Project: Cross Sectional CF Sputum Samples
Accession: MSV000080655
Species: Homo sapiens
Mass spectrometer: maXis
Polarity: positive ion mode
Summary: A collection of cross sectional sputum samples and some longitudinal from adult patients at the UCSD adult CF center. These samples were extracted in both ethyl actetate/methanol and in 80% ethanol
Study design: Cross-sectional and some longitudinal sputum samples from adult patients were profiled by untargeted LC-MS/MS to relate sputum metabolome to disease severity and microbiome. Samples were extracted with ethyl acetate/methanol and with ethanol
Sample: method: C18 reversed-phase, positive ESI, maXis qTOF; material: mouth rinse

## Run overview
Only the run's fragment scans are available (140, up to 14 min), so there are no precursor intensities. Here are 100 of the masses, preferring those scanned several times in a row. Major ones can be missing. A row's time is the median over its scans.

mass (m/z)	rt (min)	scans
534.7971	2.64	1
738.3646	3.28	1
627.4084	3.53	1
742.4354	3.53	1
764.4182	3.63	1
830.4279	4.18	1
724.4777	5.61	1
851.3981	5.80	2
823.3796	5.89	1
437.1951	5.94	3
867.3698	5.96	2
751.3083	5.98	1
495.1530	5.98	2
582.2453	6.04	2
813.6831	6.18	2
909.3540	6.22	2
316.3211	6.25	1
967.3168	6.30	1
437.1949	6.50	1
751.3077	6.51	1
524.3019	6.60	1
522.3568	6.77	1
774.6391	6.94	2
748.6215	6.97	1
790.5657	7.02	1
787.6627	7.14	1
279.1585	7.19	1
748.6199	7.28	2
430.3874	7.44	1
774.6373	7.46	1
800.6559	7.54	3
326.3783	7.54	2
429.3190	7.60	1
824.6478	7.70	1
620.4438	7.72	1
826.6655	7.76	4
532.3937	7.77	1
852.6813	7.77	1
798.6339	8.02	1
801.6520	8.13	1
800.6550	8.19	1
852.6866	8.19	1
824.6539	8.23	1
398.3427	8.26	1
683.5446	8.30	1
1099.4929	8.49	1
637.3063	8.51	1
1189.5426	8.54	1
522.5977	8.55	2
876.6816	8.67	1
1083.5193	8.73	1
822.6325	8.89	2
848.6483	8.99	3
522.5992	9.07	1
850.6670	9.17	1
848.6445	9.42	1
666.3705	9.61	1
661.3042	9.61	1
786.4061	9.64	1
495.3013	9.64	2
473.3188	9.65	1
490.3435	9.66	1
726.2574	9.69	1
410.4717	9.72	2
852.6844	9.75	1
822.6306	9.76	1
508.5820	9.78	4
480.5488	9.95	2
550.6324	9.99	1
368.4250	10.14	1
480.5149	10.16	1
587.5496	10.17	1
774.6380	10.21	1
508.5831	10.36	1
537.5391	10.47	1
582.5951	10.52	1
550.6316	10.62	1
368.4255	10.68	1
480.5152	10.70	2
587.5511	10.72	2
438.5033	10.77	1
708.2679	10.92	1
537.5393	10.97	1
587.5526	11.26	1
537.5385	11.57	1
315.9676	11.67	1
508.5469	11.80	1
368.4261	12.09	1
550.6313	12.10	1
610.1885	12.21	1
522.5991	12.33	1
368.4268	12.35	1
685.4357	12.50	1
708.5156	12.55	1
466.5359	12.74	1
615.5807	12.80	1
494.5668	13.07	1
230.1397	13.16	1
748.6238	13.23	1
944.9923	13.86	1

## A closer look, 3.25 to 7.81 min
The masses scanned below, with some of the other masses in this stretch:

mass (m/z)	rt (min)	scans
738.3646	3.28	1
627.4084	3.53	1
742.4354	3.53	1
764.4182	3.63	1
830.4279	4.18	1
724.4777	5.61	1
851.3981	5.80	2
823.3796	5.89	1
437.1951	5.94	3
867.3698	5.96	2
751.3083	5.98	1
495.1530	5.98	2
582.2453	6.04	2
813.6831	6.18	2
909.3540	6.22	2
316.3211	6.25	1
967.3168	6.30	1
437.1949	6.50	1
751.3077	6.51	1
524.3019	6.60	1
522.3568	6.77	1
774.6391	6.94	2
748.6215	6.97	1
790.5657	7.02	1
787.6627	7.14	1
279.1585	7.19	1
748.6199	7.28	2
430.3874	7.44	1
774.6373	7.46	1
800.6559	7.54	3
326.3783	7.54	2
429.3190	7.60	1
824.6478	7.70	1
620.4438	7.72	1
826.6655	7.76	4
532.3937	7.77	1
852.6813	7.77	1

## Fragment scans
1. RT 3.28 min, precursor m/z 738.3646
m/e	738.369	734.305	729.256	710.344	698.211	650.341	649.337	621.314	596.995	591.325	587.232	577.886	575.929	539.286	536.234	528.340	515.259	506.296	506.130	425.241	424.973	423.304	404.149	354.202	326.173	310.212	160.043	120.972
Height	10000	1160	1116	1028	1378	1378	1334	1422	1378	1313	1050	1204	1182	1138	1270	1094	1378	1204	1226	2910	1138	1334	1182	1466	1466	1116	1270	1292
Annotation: Likely formula C31H53N7O12 ([M+Na]+, ion C31H53N7NaO12+). Another ion of the same compound would help confirm this. (p = 0.74).
Assigned peaks: 738.369 = C31H53N7NaO12+ precursor; 710.344 = C30H51N6NaO12+•; 506.130 = C21H25NNaO12+

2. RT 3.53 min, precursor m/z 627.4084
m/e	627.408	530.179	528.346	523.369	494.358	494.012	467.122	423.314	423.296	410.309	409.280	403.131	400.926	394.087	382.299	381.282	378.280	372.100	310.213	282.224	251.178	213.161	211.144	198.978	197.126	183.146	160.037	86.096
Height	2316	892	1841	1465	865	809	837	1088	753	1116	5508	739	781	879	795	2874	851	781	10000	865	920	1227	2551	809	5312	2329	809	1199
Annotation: Likely formula C30H54N6O8 ([M+H]+, ion C30H55N6O8+). A better scan would help confirm this. (p = 0.74).
Assigned peaks: 627.408 = C30H55N6O8+ precursor; 523.369 = C24H51N4O8+; 410.309 = C20H44NO7+; 310.213 = C16H28N3O3+; 251.178 = C19H23+; 211.144 = C11H19N2O2+; 197.126 = C8H15N5O+•; 86.096 = C5H12N+

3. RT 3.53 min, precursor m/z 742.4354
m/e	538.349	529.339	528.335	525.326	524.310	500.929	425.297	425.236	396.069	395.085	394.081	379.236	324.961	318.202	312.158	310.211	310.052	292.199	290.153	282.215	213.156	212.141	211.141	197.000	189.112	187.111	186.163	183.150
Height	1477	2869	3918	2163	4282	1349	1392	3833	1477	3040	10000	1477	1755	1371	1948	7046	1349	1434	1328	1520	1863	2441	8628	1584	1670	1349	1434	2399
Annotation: Tentative composition C34H60N7O11+. A better scan would help confirm this. (p = 0.72).
Assigned peaks: 425.297 = C18H41N4O7+; 292.199 = C11H26N5O4+; 290.153 = C20H20NO+; 282.215 = C10H28N5O4+; 211.141 = C6H19N4O4+; 189.112 = C9H17O4+; 187.111 = C13H15O+; 183.150 = C10H19N2O+

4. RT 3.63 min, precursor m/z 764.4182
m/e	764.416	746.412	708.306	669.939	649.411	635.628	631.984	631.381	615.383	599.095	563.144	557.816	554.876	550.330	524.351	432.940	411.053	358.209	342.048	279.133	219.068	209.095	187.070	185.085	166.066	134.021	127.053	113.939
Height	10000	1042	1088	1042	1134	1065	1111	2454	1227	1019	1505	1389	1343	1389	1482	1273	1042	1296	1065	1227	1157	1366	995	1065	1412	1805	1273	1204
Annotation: Tentative composition C34H59N7NaO11+. Another ion of the same compound would help confirm this.

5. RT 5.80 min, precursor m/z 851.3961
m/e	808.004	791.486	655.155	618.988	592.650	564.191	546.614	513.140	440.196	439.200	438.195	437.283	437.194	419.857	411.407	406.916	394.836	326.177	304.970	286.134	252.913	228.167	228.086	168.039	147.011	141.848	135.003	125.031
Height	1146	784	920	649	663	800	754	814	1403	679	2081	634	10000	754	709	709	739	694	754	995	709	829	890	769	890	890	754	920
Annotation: Tentative composition C48H60NaO12+. A better scan would help confirm this. (p = 0.75)

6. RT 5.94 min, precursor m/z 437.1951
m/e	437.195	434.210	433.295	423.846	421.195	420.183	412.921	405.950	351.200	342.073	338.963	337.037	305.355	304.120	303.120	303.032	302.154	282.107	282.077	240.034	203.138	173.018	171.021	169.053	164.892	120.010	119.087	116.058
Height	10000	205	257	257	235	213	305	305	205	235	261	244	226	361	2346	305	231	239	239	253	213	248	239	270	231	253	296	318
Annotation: Tentative composition C24H30NaO6+. A better scan would help confirm this.

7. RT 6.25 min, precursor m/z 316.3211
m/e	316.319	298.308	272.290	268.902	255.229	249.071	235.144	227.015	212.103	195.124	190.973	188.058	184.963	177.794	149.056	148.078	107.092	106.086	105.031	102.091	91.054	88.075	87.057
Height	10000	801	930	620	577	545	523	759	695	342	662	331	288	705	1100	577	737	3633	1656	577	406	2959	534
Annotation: Likely formula C19H41NO2 ([M+H]+, ion C19H42NO2+).

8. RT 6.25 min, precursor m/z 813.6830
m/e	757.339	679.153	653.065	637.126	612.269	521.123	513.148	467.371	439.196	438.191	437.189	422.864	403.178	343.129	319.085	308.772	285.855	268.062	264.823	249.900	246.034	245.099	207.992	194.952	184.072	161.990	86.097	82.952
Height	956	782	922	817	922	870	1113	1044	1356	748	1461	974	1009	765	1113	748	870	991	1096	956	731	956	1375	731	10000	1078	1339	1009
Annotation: Level 3: SM 42:2;O2 | C47H93N2O6P | [M+H]+.
Assigned peaks: 184.072 = C5H15NO4P+; 86.097 = C5H12N+

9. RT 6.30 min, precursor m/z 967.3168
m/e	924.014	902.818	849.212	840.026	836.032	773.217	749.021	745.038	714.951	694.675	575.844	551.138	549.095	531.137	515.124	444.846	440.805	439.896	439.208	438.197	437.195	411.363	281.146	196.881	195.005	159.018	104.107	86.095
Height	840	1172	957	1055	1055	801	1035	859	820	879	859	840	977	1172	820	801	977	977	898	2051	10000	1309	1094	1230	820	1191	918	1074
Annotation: Fragments with one fitting formula: 104.107 C5H14NO+, 86.095 C5H12N+. No formula scored well. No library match.

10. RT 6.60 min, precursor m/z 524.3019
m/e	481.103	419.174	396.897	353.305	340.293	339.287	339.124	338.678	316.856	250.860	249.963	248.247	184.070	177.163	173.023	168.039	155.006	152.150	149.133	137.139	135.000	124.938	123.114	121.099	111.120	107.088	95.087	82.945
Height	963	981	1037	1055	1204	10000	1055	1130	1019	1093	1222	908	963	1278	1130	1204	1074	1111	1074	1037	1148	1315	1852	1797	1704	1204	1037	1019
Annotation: Tentative composition C24H47NO9P+. A better scan would help confirm this.

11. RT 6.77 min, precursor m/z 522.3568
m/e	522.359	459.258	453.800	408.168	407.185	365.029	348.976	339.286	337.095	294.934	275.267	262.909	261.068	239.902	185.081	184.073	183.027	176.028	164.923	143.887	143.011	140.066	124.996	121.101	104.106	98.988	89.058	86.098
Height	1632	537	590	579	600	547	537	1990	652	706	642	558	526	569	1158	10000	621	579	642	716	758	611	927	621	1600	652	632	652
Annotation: Fragments are those of a lysophosphatidylcholine. Mass fits LPC 18:1, C26H52NO7P, as [M+H]+. The chain is known only by its carbons and double bonds.
Assigned peaks: 522.359 = C26H53NO7P+ precursor; 185.081 = C9H13O4+; 184.073 = C5H15NO4P+; 143.011 = C2H8O5P+; 121.101 = C9H13+; 104.106 = C5H14NO+

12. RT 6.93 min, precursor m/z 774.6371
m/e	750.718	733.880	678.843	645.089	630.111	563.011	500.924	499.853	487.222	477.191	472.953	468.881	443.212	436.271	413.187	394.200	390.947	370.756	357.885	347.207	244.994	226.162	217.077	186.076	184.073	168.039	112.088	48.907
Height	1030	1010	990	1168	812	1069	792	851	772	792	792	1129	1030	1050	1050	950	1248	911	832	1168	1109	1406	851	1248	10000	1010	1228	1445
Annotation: [M+H]+ of PC O-36:1, C44H88NO7P (rule-based lipid annotation).
Assigned peaks: 184.073 = C5H15NO4P+

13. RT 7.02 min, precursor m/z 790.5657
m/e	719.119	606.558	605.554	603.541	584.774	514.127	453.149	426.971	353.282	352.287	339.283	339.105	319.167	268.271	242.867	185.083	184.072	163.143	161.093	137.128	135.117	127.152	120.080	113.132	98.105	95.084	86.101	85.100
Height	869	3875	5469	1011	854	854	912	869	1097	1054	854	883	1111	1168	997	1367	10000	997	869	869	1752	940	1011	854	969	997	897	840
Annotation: Tentative composition C44H82NNaO7P+. Another ion of the same compound would help confirm this. (p = 0.50).
Assigned peaks: 185.083 = C12H11NO+•; 161.093 = C9H14NaO+; 135.117 = C10H15+; 120.080 = C8H10N+; 113.132 = C8H17+; 85.100 = C6H13+

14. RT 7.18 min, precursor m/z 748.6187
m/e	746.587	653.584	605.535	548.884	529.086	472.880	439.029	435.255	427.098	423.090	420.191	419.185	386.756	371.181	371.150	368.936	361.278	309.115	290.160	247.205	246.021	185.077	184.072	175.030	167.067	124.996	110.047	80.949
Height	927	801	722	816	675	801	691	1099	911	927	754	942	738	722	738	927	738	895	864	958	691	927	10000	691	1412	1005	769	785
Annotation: Lipid: PC O-34:0 (C42H86NO7P, [M+H]+). Only the total of carbons and double bonds is known.
Assigned peaks: 247.205 = C17H27O+

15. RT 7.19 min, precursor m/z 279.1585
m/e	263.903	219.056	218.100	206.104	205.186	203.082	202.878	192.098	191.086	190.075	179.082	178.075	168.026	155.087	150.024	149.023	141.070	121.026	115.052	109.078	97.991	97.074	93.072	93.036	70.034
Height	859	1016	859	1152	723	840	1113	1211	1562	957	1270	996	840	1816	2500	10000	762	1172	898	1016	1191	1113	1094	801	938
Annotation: Likely formula C16H22O4 ([M+H]+, ion C16H23O4+). Some main peaks are unassigned, so the spectrum may be mixed.

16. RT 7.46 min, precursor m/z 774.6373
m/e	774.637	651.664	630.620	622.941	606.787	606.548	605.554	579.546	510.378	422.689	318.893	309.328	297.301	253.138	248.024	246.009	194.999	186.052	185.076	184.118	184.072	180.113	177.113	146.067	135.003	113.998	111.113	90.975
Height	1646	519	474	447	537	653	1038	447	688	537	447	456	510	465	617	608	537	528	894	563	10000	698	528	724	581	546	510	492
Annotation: Lipid: PC O-36:1 (C44H88NO7P, [M+H]+). Sum composition; the individual chains are not resolved.
Assigned peaks: 774.637 = C44H89NO7P+ precursor; 651.664 = C43H87O3+; 630.620 = C42H80NO2+; 606.548 = C38H72NO4+; 579.546 = C41H71O+; 186.052 = C4H13NO5P+; 184.072 = C5H15NO4P+

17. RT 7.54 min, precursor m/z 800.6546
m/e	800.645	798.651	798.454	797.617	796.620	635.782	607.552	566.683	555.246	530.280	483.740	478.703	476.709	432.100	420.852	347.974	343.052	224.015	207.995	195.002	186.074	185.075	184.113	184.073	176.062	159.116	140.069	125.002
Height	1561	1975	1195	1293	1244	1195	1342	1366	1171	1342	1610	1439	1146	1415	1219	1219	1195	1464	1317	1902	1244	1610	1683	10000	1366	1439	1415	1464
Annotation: Level 3: PC O-38:2 | C46H90NO7P | [M+H]+.
Assigned peaks: 800.645 = C46H91NO7P+ precursor; 184.113 = C13H14N+; 184.073 = C5H15NO4P+; 159.116 = C12H15+

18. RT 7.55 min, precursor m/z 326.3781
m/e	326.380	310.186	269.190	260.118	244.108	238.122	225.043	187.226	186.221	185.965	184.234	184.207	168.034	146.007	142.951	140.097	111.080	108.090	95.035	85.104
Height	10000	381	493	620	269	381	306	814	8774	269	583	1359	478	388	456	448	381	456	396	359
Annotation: [M]+ of C22H48N: Didecyl-dimethylammonium, CCCCCCCCCC[N+](C)(C)CCCCCCCCCC, or an isomer much like it. (p = 1.00). Class: Organonitrogen compounds.
Assigned peaks: 326.380 = C22H48N+ precursor; 186.221 = C12H28N+; 184.207 = C12H26N+
Ranked candidates for C22H48N [M]+: Didecyl-dimethylammonium, CCCCCCCCCC[N+](C)(C)CCCCCCCCCC (44%); something else (56%)

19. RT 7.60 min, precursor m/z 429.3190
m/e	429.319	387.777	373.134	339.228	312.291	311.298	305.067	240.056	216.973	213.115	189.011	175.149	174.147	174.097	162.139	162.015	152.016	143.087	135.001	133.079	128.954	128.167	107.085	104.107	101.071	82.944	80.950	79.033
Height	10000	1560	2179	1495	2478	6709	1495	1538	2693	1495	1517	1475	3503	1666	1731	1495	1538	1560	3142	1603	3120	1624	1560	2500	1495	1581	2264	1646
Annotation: Fragments with one fitting formula: 143.087 C11H11+, 107.085 C8H11+, 104.107 C5H14NO+, 101.071 C4H9N2O+. Often a marker: 104.107 (choline); isomers are possible. No formula scored well. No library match.

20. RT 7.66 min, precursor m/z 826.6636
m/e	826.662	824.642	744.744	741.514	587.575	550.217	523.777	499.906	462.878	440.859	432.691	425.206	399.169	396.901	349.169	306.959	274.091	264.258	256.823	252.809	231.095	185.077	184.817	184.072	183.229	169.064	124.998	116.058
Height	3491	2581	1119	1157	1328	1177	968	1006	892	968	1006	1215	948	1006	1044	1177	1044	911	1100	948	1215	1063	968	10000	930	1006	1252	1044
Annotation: [M+H]+ of PC O-40:3, C48H92NO7P (rule-based lipid annotation).
Assigned peaks: 826.662 = C48H93NO7P+ precursor; 587.575 = C40H75O2+; 425.206 = C22H34O6P+; 184.072 = C5H15NO4P+; 169.064 = C12H9O+

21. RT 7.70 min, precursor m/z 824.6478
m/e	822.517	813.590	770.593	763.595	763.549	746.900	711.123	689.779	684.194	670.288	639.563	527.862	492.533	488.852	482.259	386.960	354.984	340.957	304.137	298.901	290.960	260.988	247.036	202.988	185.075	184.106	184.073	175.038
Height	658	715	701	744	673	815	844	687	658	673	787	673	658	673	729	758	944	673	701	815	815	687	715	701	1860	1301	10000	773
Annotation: [M+H]+ of PC O-40:4, C48H90NO7P (rule-based lipid annotation). Sum composition; the individual chains are not resolved.
Assigned peaks: 763.595 = C46H84O6P+; 247.036 = C9H12O6P+; 184.073 = C5H15NO4P+; 175.038 = C3H12O6P+

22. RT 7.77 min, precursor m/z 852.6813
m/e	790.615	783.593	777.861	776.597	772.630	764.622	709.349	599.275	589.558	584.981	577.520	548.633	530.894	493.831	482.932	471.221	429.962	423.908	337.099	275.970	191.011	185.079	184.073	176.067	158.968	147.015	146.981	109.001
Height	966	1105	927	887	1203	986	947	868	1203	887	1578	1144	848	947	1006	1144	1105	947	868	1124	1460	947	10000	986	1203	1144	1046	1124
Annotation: Tentatively the lipid PC O-42:4 (C50H94NO7P, [M+H]+). A better scan would help confirm this. (p = 0.67).
Assigned peaks: 790.615 = C47H85NO6P+; 589.558 = C39H73O3+; 577.520 = C37H69O4+; 184.073 = C5H15NO4P+; 158.968 = CH4O7P+

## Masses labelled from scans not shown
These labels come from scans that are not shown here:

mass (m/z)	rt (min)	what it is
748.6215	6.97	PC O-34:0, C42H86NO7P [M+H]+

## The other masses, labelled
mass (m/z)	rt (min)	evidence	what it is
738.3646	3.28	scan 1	probably C31H53N7O12 [M+Na]+
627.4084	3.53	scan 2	probably C30H54N6O8 [M+H]+
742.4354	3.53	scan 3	tentatively C34H60N7O11+
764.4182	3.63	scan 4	tentatively C34H59N7NaO11+
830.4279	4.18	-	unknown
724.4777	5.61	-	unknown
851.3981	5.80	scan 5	tentatively C48H60NaO12+
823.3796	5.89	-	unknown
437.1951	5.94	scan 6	tentatively C24H30NaO6+
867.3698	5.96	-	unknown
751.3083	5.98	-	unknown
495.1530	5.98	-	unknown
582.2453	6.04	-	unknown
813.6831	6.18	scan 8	SM 42:2;O2, C47H93N2O6P [M+H]+
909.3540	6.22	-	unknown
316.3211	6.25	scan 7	probably C19H41NO2 [M+H]+
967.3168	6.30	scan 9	unknown
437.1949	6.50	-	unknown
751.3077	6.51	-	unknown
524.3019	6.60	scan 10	tentatively C24H47NO9P+
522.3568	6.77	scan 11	LPC 18:1, C26H52NO7P [M+H]+
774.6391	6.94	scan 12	PC O-36:1, C44H88NO7P [M+H]+
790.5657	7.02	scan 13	tentatively C44H82NNaO7P+
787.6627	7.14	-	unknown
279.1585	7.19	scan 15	probably C16H22O4 [M+H]+ (the spectrum may be mixed)
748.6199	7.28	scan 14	PC O-34:0, C42H86NO7P [M+H]+
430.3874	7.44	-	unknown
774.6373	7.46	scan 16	PC O-36:1, C44H88NO7P [M+H]+
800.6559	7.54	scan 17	PC O-38:2, C46H90NO7P [M+H]+
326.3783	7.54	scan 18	Didecyl-dimethylammonium or an isomer, C22H48N [M]+, usually a lab contaminant
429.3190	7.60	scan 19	unknown
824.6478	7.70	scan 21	PC O-40:4, C48H90NO7P [M+H]+
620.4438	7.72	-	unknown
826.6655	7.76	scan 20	PC O-40:3, C48H92NO7P [M+H]+
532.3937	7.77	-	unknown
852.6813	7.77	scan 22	tentatively PC O-42:4, C50H94NO7P [M+H]+